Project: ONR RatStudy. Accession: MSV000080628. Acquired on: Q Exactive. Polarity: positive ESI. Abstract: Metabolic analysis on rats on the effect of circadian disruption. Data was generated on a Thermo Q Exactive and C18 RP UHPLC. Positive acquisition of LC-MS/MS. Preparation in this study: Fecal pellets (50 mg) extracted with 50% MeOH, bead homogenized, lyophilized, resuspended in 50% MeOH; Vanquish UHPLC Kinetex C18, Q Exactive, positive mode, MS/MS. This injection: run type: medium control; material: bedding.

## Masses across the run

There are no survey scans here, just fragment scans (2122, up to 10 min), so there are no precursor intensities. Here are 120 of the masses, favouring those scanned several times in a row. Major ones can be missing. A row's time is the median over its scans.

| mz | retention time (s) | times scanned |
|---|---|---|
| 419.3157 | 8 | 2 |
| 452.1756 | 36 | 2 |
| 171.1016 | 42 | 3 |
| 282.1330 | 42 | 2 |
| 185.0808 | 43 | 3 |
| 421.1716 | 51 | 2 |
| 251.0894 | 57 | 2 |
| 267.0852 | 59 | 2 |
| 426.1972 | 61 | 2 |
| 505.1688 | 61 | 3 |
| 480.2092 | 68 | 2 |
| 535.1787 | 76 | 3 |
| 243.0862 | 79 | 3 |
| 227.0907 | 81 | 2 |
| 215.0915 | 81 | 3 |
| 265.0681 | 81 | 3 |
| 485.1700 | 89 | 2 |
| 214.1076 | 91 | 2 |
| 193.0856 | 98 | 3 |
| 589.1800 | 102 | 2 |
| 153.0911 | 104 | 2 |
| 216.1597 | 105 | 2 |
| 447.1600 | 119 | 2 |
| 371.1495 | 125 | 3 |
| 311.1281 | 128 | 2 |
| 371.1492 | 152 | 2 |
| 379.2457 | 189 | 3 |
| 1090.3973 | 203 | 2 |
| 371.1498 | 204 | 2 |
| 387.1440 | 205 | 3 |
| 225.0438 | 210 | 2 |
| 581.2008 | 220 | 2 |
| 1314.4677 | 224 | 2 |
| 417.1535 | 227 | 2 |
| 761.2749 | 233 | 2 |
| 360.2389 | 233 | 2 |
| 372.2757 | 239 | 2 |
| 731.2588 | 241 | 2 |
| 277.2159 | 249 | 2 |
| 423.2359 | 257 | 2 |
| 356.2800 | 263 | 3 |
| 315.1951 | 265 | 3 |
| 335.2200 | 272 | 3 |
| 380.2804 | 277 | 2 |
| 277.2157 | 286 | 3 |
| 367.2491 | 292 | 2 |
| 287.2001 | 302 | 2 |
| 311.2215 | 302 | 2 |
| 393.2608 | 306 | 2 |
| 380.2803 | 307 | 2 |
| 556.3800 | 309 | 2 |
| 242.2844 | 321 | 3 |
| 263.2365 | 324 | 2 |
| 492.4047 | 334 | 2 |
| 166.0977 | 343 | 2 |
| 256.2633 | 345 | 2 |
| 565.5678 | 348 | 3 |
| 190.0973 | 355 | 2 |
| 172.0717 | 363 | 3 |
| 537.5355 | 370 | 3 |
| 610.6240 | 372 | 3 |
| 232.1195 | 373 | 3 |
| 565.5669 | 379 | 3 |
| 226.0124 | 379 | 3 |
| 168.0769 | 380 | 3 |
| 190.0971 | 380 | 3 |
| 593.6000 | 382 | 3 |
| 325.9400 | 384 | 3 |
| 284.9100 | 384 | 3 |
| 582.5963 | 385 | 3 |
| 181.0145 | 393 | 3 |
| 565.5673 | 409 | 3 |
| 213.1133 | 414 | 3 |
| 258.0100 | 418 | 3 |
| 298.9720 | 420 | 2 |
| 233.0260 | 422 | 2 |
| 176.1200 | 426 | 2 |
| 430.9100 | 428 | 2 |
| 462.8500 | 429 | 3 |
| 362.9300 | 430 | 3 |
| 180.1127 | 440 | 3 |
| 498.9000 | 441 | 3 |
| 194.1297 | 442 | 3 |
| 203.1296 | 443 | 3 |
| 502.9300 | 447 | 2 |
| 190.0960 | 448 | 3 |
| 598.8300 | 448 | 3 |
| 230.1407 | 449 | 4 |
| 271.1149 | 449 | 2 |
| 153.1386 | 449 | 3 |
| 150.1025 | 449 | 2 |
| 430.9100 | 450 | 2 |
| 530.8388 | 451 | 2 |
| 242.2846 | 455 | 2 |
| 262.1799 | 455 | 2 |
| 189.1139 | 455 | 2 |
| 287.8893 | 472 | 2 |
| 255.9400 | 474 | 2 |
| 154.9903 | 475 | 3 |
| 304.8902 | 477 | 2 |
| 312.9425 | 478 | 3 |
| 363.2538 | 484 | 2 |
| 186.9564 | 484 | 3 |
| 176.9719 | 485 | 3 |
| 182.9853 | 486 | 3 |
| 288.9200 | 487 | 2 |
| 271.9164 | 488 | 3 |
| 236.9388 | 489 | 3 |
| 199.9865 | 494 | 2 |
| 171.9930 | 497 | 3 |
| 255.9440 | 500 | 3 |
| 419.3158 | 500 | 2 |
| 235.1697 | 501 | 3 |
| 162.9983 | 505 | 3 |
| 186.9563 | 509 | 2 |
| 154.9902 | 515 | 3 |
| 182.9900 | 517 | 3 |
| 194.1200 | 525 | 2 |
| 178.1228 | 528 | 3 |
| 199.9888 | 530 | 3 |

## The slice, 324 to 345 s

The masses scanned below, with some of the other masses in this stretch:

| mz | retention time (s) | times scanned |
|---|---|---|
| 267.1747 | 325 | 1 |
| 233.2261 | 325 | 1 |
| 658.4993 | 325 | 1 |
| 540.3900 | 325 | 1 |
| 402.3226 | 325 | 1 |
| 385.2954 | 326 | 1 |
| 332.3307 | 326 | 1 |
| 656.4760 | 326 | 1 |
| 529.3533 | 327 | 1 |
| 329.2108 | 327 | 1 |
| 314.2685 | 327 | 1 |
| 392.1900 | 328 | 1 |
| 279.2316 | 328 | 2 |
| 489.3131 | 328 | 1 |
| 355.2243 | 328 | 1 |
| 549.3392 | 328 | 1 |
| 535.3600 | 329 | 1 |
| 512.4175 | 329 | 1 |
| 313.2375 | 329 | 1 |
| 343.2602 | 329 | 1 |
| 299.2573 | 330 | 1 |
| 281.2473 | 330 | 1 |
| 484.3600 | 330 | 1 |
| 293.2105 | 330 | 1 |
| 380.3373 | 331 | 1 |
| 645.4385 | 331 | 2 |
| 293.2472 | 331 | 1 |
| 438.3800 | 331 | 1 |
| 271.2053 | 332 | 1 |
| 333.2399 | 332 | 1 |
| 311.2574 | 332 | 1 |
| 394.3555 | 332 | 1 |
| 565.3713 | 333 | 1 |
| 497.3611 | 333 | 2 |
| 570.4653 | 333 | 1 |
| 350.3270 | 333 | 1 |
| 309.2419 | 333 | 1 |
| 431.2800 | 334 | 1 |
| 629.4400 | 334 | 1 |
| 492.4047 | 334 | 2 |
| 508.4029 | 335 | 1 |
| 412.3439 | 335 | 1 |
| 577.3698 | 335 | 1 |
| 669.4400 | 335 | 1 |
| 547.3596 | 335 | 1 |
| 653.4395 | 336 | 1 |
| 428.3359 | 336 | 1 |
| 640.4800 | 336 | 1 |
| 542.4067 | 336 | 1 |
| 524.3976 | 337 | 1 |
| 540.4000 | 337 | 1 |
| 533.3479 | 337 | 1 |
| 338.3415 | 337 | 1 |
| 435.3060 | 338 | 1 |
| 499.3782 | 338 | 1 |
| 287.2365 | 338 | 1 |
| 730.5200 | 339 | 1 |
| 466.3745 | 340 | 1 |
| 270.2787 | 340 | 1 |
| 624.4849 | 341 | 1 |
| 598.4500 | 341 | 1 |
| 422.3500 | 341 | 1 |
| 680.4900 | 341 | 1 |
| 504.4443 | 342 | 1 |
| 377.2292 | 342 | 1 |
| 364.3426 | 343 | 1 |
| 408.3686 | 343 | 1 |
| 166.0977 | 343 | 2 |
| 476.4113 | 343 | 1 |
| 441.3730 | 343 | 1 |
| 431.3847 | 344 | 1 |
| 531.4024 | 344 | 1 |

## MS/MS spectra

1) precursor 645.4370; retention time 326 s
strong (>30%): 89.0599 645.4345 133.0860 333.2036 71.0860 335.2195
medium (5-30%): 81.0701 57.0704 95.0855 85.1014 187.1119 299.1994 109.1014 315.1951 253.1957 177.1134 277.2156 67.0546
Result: Fragments with one fitting formula: 109.1014 C8H13+, 95.0855 C7H11+, 89.0599 C4H9O2+, 85.1014 C6H13+, 81.0701 C6H9+, 71.0860 C5H11+, 67.0546 C5H7+, 57.0704 C4H9+. No confident formula. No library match.

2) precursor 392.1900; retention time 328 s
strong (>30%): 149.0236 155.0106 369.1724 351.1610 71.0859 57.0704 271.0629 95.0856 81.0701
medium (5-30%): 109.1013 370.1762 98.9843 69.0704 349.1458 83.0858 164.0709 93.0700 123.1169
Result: Fragments with one fitting formula: 123.1169 C9H15+, 109.1013 C8H13+, 95.0856 C7H11+, 93.0700 C7H9+, 83.0858 C6H11+, 81.0701 C6H9+, 71.0859 C5H11+, 69.0704 C5H9+, 57.0704 C4H9+. No confident formula. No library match.

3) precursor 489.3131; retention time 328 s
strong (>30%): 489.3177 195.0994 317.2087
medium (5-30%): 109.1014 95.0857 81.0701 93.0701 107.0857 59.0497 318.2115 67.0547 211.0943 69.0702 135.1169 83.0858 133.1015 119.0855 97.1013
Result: Fragments with one fitting formula: 135.1169 C10H15+, 133.1015 C10H13+, 119.0855 C9H11+, 109.1014 C8H13+, 107.0857 C8H11+, 97.1013 C7H13+, 95.0857 C7H11+, 93.0701 C7H9+, 83.0858 C6H11+, 81.0701 C6H9+, 69.0702 C5H9+, 67.0547 C5H7+, 59.0497 C3H7O+. No confident formula. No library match.

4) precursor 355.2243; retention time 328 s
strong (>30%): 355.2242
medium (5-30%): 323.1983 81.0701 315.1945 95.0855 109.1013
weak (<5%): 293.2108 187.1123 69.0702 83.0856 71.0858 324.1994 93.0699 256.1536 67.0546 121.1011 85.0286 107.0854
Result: Ion C21H32NaO3+, likely [M+Na]+ of C21H32O3; structure open. (p = 0.93).
Peaks:
355.2242 precursor
323.1983 C20H28NaO2+ (loss of CH4O)
293.2108 C18H29O3+ (loss of C3H3Na)
187.1123 C13H15O+
121.1011 C9H13+
109.1013 C8H13+
107.0854 C8H11+
95.0855 C7H11+
93.0699 C7H9+
85.0286 C4H5O2+
83.0856 C6H11+
81.0701 C6H9+
71.0858 C5H11+
69.0702 C5H9+
67.0546 C5H7+

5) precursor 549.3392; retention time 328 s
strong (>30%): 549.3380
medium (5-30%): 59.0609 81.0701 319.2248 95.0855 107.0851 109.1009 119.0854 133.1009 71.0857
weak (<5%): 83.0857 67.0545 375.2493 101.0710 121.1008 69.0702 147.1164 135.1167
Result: Fragments with one fitting formula: 147.1164 C11H15+, 135.1167 C10H15+, 133.1009 C10H13+, 121.1008 C9H13+, 119.0854 C9H11+, 109.1009 C8H13+, 107.0851 C8H11+, 101.0710 C4H9N2O+, 95.0855 C7H11+, 83.0857 C6H11+, 81.0701 C6H9+, 71.0857 C5H11+, 69.0702 C5H9+, 67.0545 C5H7+, 59.0609 C2H7N2+. No confident formula. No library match.

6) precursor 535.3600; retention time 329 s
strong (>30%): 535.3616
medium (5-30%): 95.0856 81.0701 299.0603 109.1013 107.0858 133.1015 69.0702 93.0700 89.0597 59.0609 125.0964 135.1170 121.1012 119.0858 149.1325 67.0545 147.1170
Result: Fragments with one fitting formula: 149.1325 C11H17+, 147.1170 C11H15+, 135.1170 C10H15+, 133.1015 C10H13+, 125.0964 C8H13O+, 121.1012 C9H13+, 119.0858 C9H11+, 109.1013 C8H13+, 107.0858 C8H11+, 95.0856 C7H11+, 93.0700 C7H9+, 89.0597 C4H9O2+, 81.0701 C6H9+, 69.0702 C5H9+, 67.0545 C5H7+, 59.0609 C2H7N2+. No confident formula. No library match.

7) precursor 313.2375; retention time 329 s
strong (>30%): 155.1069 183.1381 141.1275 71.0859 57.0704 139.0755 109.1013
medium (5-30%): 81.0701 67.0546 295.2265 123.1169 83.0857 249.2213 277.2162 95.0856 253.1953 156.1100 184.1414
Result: Tentatively 9,12-dioxooctadecanoic acid, CCCCCCC(=O)CCC(=O)CCCCCCCC(=O)O or a related isomer (C18H32O4, [M+H]+). (p = 0.50). Class: Fatty Acyls.
Peaks:
295.2265 C18H31O3+ (loss of H2O)
277.2162 C18H29O2+ (loss of 2 H2O)
249.2213 C17H29O+ (loss of CH2O2 + H2O)
183.1381 C11H19O2+
155.1069 C9H15O2+
141.1275 C9H17O+
139.0755 C8H11O2+
123.1169 C9H15+
109.1013 C8H13+
95.0856 C7H11+
83.0857 C6H11+
81.0701 C6H9+
71.0859 C5H11+
67.0546 C5H7+
57.0704 C4H9+

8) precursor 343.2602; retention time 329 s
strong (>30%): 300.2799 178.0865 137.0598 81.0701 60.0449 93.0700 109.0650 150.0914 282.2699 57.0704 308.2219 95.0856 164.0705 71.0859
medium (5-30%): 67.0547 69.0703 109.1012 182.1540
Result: Best ion formula, uncertain: C18H35N2O4+. This spectrum alone may not be enough to confirm it. (p = 0.51).
Peaks:
308.2219 C18H30NO3+ (loss of H2O + NH3)
182.1540 C11H20NO+
178.0865 C10H12NO2+
164.0705 C9H10NO2+
150.0914 C9H12NO+
137.0598 C8H9O2+
109.1012 C8H13+
109.0650 C7H9O+
95.0856 C7H11+
93.0700 C7H9+
81.0701 C6H9+
71.0859 C5H11+
69.0703 C5H9+
67.0547 C5H7+
60.0449 C2H6NO+
57.0704 C4H9+

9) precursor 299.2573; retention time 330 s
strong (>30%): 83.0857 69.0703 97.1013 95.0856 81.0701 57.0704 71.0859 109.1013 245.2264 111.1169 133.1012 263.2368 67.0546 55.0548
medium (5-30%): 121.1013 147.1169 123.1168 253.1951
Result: Composition C18H35O3+; not identified further. (p = 1.00).
Peaks:
263.2368 C18H31O+ (loss of 2 H2O)
245.2264 C18H29+ (loss of 3 H2O)
147.1169 C11H15+
133.1012 C10H13+
123.1168 C9H15+
121.1013 C9H13+
111.1169 C8H15+
109.1013 C8H13+
97.1013 C7H13+
95.0856 C7H11+
83.0857 C6H11+
81.0701 C6H9+
71.0859 C5H11+
69.0703 C5H9+
67.0546 C5H7+
57.0704 C4H9+
55.0548 C4H7+

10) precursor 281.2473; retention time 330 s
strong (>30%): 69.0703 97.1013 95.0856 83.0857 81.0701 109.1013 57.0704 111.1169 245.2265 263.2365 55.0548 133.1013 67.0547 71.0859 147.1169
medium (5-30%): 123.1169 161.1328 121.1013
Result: Composition C18H33O2+; not identified further. (p = 1.00).
Peaks:
263.2365 C18H31O+ (loss of H2O)
245.2265 C18H29+ (loss of 2 H2O)
147.1169 C11H15+
133.1013 C10H13+
123.1169 C9H15+
121.1013 C9H13+
111.1169 C8H15+
109.1013 C8H13+
97.1013 C7H13+
95.0856 C7H11+
83.0857 C6H11+
81.0701 C6H9+
71.0859 C5H11+
69.0703 C5H9+
67.0547 C5H7+
57.0704 C4H9+
55.0548 C4H7+

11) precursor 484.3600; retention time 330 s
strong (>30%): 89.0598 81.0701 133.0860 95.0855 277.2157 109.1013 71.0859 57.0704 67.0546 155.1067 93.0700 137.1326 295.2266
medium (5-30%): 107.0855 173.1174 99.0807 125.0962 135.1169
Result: Fragments with one fitting formula: 137.1326 C10H17+, 135.1169 C10H15+, 109.1013 C8H13+, 107.0855 C8H11+, 99.0807 C6H11O+, 95.0855 C7H11+, 93.0700 C7H9+, 89.0598 C4H9O2+, 81.0701 C6H9+, 71.0859 C5H11+, 67.0546 C5H7+, 57.0704 C4H9+. No confident formula. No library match.

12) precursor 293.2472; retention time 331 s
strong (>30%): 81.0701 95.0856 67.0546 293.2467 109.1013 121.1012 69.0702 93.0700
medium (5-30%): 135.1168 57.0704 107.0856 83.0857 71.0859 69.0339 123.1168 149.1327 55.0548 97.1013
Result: Composition C19H33O2+; not identified further. (p = 1.00). Class: Fatty Acyls.
Peaks:
293.2467 precursor
149.1327 C11H17+
135.1168 C10H15+
123.1168 C9H15+
121.1012 C9H13+
109.1013 C8H13+
107.0856 C8H11+
97.1013 C7H13+
95.0856 C7H11+
93.0700 C7H9+
83.0857 C6H11+
81.0701 C6H9+
71.0859 C5H11+
69.0702 C5H9+
69.0339 C4H5O+
67.0546 C5H7+
57.0704 C4H9+
55.0548 C4H7+

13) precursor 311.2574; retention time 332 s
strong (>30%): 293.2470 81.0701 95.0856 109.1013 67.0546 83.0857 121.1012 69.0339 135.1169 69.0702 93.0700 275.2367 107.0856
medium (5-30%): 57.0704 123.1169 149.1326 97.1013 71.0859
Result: Composition C19H35O3+; not identified further. (p = 1.00).
Peaks:
293.2470 C19H33O2+ (loss of H2O)
275.2367 C19H31O+ (loss of 2 H2O)
149.1326 C11H17+
135.1169 C10H15+
123.1169 C9H15+
121.1012 C9H13+
109.1013 C8H13+
107.0856 C8H11+
97.1013 C7H13+
95.0856 C7H11+
93.0700 C7H9+
83.0857 C6H11+
81.0701 C6H9+
71.0859 C5H11+
69.0702 C5H9+
69.0339 C4H5O+
67.0546 C5H7+
57.0704 C4H9+

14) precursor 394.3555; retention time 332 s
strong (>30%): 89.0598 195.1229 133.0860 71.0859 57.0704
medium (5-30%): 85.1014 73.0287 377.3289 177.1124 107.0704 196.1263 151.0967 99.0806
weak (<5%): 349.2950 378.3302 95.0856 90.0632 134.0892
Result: Ion C21H48NO5+, likely [M+NH4]+ of C21H44O5; structure open. (p = 0.99). Class: Organooxygen compounds.
Peaks:
349.2950 C19H41O5+ (loss of C2H7N)
195.1229 C8H19O5+
151.0967 C6H15O4+
107.0704 C4H11O3+
99.0806 C6H11O+
85.1014 C6H13+
73.0287 C3H5O2+
71.0859 C5H11+
57.0704 C4H9+

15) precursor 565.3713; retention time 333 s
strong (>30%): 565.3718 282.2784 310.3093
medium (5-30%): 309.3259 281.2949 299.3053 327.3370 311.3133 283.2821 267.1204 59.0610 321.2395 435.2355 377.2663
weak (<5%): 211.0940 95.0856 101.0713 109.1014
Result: Best ion formula, uncertain: C30H54NaO8+. This ion alone may not settle the call. Much of the strong signal is not assigned to this ion.

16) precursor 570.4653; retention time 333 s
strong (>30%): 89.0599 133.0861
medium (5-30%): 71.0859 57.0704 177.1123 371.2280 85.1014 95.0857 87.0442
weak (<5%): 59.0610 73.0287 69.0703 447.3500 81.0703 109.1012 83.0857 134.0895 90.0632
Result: Fragments with one fitting formula: 95.0857 C7H11+, 89.0599 C4H9O2+, 87.0442 C4H7O2+, 85.1014 C6H13+, 71.0859 C5H11+, 57.0704 C4H9+. No confident formula. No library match.

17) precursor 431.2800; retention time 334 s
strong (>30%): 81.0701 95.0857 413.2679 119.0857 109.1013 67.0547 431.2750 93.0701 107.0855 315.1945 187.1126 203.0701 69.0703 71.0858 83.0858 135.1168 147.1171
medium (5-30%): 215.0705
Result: Best ion formula, uncertain: C26H39O5+. (p = 0.61).
Peaks:
431.2750 precursor
413.2679 C26H37O4+ (loss of H2O)
315.1945 C20H27O3+
215.0705 C13H11O3+
203.0701 C12H11O3+
187.1126 C13H15O+
147.1171 C11H15+
135.1168 C10H15+
119.0857 C9H11+
109.1013 C8H13+
107.0855 C8H11+
95.0857 C7H11+
93.0701 C7H9+
83.0858 C6H11+
81.0701 C6H9+
71.0858 C5H11+
69.0703 C5H9+
67.0547 C5H7+

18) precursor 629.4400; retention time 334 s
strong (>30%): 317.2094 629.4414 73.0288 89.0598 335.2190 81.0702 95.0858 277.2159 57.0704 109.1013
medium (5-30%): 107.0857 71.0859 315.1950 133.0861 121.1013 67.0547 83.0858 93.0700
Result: Fragments with one fitting formula: 121.1013 C9H13+, 109.1013 C8H13+, 107.0857 C8H11+, 95.0858 C7H11+, 93.0700 C7H9+, 89.0598 C4H9O2+, 83.0858 C6H11+, 81.0702 C6H9+, 73.0288 C3H5O2+, 71.0859 C5H11+, 67.0547 C5H7+, 57.0704 C4H9+. No confident formula. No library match.

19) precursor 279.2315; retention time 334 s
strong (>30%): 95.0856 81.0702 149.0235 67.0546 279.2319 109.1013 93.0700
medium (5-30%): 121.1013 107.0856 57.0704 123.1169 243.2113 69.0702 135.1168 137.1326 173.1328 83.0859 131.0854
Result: Composition C18H31O2+; not identified further. (p = 1.00).
Peaks:
279.2319 precursor
243.2113 C18H27+ (loss of 2 H2O)
137.1326 C10H17+
135.1168 C10H15+
131.0854 C10H11+
123.1169 C9H15+
121.1013 C9H13+
109.1013 C8H13+
107.0856 C8H11+
95.0856 C7H11+
93.0700 C7H9+
83.0859 C6H11+
81.0702 C6H9+
69.0702 C5H9+
67.0546 C5H7+
57.0704 C4H9+

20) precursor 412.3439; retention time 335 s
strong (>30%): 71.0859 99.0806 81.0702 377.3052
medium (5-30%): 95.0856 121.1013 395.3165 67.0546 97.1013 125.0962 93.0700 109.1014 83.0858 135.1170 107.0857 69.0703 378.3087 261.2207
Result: Tentatively the lipid FA 24:3;O2 (C24H42O4, [M+NH4]+). (p = 0.63).
Peaks:
395.3165 C24H43O4+ (loss of NH3)
377.3052 C24H41O3+ (loss of H2O + NH3)
135.1170 C10H15+
125.0962 C8H13O+
121.1013 C9H13+
109.1014 C8H13+
107.0857 C8H11+
99.0806 C6H11O+
97.1013 C7H13+
95.0856 C7H11+
93.0700 C7H9+
83.0858 C6H11+
81.0702 C6H9+
71.0859 C5H11+
69.0703 C5H9+
67.0546 C5H7+

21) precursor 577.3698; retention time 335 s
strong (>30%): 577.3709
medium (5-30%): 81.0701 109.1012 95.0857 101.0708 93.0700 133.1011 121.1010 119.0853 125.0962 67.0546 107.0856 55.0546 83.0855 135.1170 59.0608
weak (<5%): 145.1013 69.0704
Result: Tentatively Octaethylene glycol monododecyl ether, CCCCCCCCCCCCOCCOCCOCCOCCOCCOCCOCCOCCO or a related isomer (C28H58O9, [M+K]+). This ion alone may not settle the call. (p = 0.56).
Peaks:
577.3709 precursor
145.1013 C11H13+
135.1170 C10H15+
133.1011 C10H13+
125.0962 C8H13O+
121.1010 C9H13+
119.0853 C9H11+
109.1012 C8H13+
107.0856 C8H11+
95.0857 C7H11+
93.0700 C7H9+
83.0855 C6H11+
81.0701 C6H9+
69.0704 C5H9+
67.0546 C5H7+
55.0546 C4H7+

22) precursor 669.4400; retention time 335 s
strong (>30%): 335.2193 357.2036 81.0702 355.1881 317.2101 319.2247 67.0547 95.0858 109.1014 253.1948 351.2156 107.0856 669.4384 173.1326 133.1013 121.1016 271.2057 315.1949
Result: Fragments with one fitting formula: 173.1326 C13H17+, 133.1013 C10H13+, 121.1016 C9H13+, 109.1014 C8H13+, 107.0856 C8H11+, 95.0858 C7H11+, 81.0702 C6H9+, 67.0547 C5H7+. No confident formula. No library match.

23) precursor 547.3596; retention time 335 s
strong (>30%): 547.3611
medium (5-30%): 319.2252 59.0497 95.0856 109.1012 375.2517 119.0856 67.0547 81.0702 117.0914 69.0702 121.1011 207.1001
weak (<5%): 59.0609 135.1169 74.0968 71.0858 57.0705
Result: Ion C30H52NaO7+, likely [M+Na]+ of C30H52O7; structure open. (p = 0.93).
Peaks:
547.3611 precursor
207.1001 C10H16NaO3+
135.1169 C10H15+
121.1011 C9H13+
119.0856 C9H11+
117.0914 C6H13O2+
109.1012 C8H13+
95.0856 C7H11+
81.0702 C6H9+
71.0858 C5H11+
69.0702 C5H9+
67.0547 C5H7+
59.0497 C3H7O+
57.0705 C4H9+

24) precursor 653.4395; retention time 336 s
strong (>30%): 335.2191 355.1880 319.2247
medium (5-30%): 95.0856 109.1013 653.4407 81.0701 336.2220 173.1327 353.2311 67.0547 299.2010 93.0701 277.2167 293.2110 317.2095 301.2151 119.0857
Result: Fragments with one fitting formula: 173.1327 C13H17+, 119.0857 C9H11+, 109.1013 C8H13+, 95.0856 C7H11+, 93.0701 C7H9+, 81.0701 C6H9+, 67.0547 C5H7+. Tentative formulas, best first: C38H62NaO7+, score 0.11. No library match.

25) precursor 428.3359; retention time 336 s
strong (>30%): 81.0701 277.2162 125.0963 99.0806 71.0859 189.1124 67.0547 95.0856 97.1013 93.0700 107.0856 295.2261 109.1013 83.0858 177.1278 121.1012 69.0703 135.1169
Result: Best ion formula, uncertain: C24H46NO5+. This scan alone may not settle the call. (p = 0.83).
Peaks:
295.2261 C18H31O3+
189.1124 C9H17O4+
177.1278 C12H17O+
135.1169 C10H15+
125.0963 C8H13O+
121.1012 C9H13+
109.1013 C8H13+
107.0856 C8H11+
99.0806 C6H11O+
97.1013 C7H13+
95.0856 C7H11+
93.0700 C7H9+
83.0858 C6H11+
81.0701 C6H9+
71.0859 C5H11+
69.0703 C5H9+
67.0547 C5H7+

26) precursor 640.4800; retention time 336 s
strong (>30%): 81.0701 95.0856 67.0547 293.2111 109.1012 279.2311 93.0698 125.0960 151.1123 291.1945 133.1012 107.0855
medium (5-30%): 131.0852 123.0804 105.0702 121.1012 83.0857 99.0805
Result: Ion C36H66NO8+, likely [M+NH4]+ of C36H62O8; structure open. (p = 0.71).
Peaks:
293.2111 C18H29O3+
291.1945 C18H27O3+
279.2311 C18H31O2+
151.1123 C10H15O+
133.1012 C10H13+
131.0852 C10H11+
125.0960 C8H13O+
123.0804 C8H11O+
121.1012 C9H13+
109.1012 C8H13+
107.0855 C8H11+
105.0702 C8H9+
99.0805 C6H11O+
95.0856 C7H11+
93.0698 C7H9+
83.0857 C6H11+
81.0701 C6H9+
67.0547 C5H7+

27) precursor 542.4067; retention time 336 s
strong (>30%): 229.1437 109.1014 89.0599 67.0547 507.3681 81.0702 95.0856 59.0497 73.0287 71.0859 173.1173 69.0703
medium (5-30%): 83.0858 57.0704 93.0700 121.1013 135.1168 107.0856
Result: Elutes with scan 23, and together they fit one molecule, C30H52O7, as [M+Na]+ there and [M+NH4]+ here. That would make the ion C30H56NO7+.
Peaks:
507.3681 C30H51O6+ (loss of H2O + NH3)
229.1437 C12H21O4+
173.1173 C9H17O3+
135.1168 C10H15+
121.1013 C9H13+
109.1014 C8H13+
107.0856 C8H11+
95.0856 C7H11+
93.0700 C7H9+
83.0858 C6H11+
81.0702 C6H9+
73.0287 C3H5O2+
71.0859 C5H11+
69.0703 C5H9+
67.0547 C5H7+
59.0497 C3H7O+
57.0704 C4H9+

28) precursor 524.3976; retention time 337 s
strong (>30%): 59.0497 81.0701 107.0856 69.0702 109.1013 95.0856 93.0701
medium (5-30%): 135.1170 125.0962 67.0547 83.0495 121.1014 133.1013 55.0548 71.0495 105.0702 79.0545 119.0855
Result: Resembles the [M+NH4]+ spectrum of alisol A 24-acetate (CC(=O)OC(C(O)CC(C)C1=C2CC(O)C3C4(C)CCC(=O)C(C)(C)C4CCC3(C)C2(C)CC1)C(C)(C)O, m/z 550.4102); the precursor differs by -C2H2. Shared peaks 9, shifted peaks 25. Ion C30H54NO6+, neutral C30H50O6. Treat the relationship as a lead only.
Peaks:
135.1170 C10H15+
133.1013 C10H13+
125.0962 C8H13O+
121.1014 C9H13+
119.0855 C9H11+
109.1013 C8H13+
107.0856 C8H11+
105.0702 C8H9+
95.0856 C7H11+
93.0701 C7H9+
83.0495 C5H7O+
81.0701 C6H9+
79.0545 C6H7+
71.0495 C4H7O+
69.0702 C5H9+
67.0547 C5H7+
59.0497 C3H7O+
55.0548 C4H7+

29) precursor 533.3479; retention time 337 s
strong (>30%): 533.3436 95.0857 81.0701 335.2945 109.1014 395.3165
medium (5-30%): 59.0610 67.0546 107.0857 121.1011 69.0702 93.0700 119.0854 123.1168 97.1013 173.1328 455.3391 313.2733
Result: Tentative formulas, best first: C31H49O7+, score 0.69. If C31H49O7+: fragments: 395.3165 C24H43O4+, 335.2945 C22H39O2+, 313.2733 C19H37O3+, 173.1328 C13H17+, 123.1168 C9H15+, 121.1011 C9H13+, 119.0854 C9H11+, 109.1014 C8H13+, 107.0857 C8H11+, 97.1013 C7H13+, 95.0857 C7H11+, 93.0700 C7H9+, 81.0701 C6H9+, 69.0702 C5H9+, 67.0546 C5H7+. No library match.

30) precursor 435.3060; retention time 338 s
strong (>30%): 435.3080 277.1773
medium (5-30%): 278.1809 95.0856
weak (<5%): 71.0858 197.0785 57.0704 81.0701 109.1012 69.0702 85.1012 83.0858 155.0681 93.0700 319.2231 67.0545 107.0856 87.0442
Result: Fragments with one fitting formula: 109.1012 C8H13+, 95.0856 C7H11+, 85.1012 C6H13+, 83.0858 C6H11+, 81.0701 C6H9+, 71.0858 C5H11+, 69.0702 C5H9+, 57.0704 C4H9+. Tentative formulas, best first: C21H43N2O7+, score 0.17. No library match.

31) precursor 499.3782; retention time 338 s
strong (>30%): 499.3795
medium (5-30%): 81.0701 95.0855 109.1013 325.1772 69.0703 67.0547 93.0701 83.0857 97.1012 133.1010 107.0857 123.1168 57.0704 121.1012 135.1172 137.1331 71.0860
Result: Best ion formula, uncertain: C32H51O4+. This scan alone may not settle the call. (p = 0.80).
Peaks:
499.3795 precursor
137.1331 C10H17+
135.1172 C10H15+
133.1010 C10H13+
123.1168 C9H15+
121.1012 C9H13+
109.1013 C8H13+
107.0857 C8H11+
97.1012 C7H13+
95.0855 C7H11+
93.0701 C7H9+
83.0857 C6H11+
81.0701 C6H9+
71.0860 C5H11+
69.0703 C5H9+
67.0547 C5H7+
57.0704 C4H9+

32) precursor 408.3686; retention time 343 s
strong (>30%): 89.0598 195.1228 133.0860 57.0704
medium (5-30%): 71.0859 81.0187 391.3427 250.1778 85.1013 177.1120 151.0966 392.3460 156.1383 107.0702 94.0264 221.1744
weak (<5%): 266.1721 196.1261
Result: Tentatively 2-[2-[2-(2-tetradecoxyethoxy)ethoxy]ethoxy]ethanol, CCCCCCCCCCCCCCOCCOCCOCCOCCO or a related isomer (C22H46O5, [M+NH4]+). (p = 0.68). Class: Organooxygen compounds.
Peaks:
391.3427 C22H47O5+ (loss of NH3)
221.1744 C11H25O4+
195.1228 C8H19O5+
156.1383 C9H18NO+
151.0966 C6H15O4+
107.0702 C4H11O3+
85.1013 C6H13+
71.0859 C5H11+
57.0704 C4H9+

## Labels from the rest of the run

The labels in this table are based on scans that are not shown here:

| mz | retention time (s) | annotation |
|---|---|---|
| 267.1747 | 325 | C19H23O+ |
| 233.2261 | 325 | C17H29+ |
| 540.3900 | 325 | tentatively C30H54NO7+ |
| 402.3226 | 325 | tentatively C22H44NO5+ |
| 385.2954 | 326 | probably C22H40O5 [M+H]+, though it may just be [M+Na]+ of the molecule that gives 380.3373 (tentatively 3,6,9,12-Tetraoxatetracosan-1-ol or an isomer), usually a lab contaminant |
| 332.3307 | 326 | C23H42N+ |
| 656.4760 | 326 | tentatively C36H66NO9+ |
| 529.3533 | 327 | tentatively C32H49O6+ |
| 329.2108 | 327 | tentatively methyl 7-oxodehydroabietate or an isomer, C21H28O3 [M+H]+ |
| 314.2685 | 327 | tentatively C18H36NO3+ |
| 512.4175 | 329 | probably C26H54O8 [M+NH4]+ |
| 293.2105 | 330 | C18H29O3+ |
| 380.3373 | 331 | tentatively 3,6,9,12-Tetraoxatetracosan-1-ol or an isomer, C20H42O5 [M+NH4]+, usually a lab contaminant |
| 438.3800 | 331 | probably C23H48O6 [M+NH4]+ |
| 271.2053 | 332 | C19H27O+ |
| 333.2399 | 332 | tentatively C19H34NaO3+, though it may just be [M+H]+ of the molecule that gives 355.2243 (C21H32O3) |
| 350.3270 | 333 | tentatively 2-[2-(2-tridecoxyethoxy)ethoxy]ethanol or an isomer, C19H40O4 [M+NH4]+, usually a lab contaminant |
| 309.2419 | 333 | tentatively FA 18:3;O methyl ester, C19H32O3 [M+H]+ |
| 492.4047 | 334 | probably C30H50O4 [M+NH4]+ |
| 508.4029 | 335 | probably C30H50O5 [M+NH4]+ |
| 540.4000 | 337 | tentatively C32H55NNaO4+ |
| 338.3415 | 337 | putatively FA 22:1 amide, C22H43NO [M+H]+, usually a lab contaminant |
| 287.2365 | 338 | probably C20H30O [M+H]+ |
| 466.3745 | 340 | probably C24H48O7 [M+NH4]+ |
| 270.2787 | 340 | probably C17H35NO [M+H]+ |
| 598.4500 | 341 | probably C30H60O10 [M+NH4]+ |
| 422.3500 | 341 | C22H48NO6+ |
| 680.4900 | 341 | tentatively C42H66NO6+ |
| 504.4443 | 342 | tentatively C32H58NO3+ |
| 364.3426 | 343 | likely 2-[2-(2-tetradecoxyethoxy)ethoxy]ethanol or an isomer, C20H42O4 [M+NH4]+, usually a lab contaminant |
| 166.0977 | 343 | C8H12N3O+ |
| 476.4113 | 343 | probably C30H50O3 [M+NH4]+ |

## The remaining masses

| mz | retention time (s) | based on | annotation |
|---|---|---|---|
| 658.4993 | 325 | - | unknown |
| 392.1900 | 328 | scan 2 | unknown |
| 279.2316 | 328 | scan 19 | C18H31O2+ |
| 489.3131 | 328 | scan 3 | unknown |
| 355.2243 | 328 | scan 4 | probably C21H32O3 [M+Na]+ |
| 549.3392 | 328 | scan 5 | unknown |
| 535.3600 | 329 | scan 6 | unknown |
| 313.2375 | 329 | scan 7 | tentatively 9,12-dioxooctadecanoic acid or an isomer, C18H32O4 [M+H]+ |
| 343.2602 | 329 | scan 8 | tentatively C18H35N2O4+ |
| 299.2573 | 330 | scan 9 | C18H35O3+ |
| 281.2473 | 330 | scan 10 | C18H33O2+ |
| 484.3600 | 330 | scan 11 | unknown |
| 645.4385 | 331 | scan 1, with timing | probably [M+Na]+ of the molecule that gives 640.4800 (C36H62O8) |
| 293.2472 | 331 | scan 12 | C19H33O2+ |
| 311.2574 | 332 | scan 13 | C19H35O3+ |
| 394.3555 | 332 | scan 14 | probably C21H44O5 [M+NH4]+ |
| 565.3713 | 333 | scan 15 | tentatively C30H54NaO8+ (the spectrum may be mixed) |
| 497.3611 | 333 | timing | probably [M+Na]+ of the molecule that gives 492.4047 (C30H50O4) |
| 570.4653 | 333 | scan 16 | unknown |
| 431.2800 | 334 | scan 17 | tentatively C26H39O5+ |
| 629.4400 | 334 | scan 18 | unknown |
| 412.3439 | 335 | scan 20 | tentatively FA 24:3;O2, C24H42O4 [M+NH4]+ |
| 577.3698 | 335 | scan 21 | tentatively Octaethylene glycol monododecyl ether or an isomer, C28H58O9 [M+K]+, usually a lab contaminant |
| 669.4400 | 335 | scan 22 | unknown |
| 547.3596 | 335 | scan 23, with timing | probably [M+Na]+ of the molecule that gives 542.4067 (C30H52O7) |
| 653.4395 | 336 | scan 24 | unknown |
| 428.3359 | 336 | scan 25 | tentatively C24H46NO5+ |
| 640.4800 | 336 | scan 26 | probably C36H62O8 [M+NH4]+ |
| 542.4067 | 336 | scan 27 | probably C30H52O7 [M+NH4]+ |
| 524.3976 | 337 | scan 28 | probably C30H50O6 [M+NH4]+ |
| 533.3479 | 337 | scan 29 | unknown |
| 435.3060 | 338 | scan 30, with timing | probably [M+2Na-H]+ of the molecule that gives 408.3686 (C22H46O5), usually a lab contaminant |
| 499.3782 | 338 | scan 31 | tentatively C32H51O4+ |
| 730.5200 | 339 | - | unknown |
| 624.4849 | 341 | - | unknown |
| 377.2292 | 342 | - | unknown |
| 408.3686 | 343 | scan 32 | tentatively 2-[2-[2-(2-tetradecoxyethoxy)ethoxy]ethoxy]ethanol or an isomer, C22H46O5 [M+NH4]+, usually a lab contaminant |
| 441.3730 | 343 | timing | probably [M+H-H2O]+ of the molecule that gives 476.4113 (C30H50O3) |
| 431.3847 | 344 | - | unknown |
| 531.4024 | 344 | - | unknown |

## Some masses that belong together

- At 334 s, 2 masses probably come from one molecule, C30H50O4: 492.4047 [M+NH4]+ and 497.3611 [M+Na]+.
- At 336 s, 2 masses probably come from one molecule, C36H62O8: 640.4800 [M+NH4]+ and 645.4385 [M+Na]+.
- At 336 s, 2 masses probably come from one molecule, C30H52O7: 542.4067 [M+NH4]+ and 547.3596 [M+Na]+.
- At 343 s, 2 masses probably come from one molecule, tentatively 2-[2-[2-(2-tetradecoxyethoxy)ethoxy]ethoxy]ethanol or an isomer (C22H46O5), usually a lab contaminant: 408.3686 [M+NH4]+ and 435.3060 [M+2Na-H]+.
- At 343 s, 2 masses probably come from one molecule, C30H50O3: 476.4113 [M+NH4]+ and 441.3730 [M+H-H2O]+.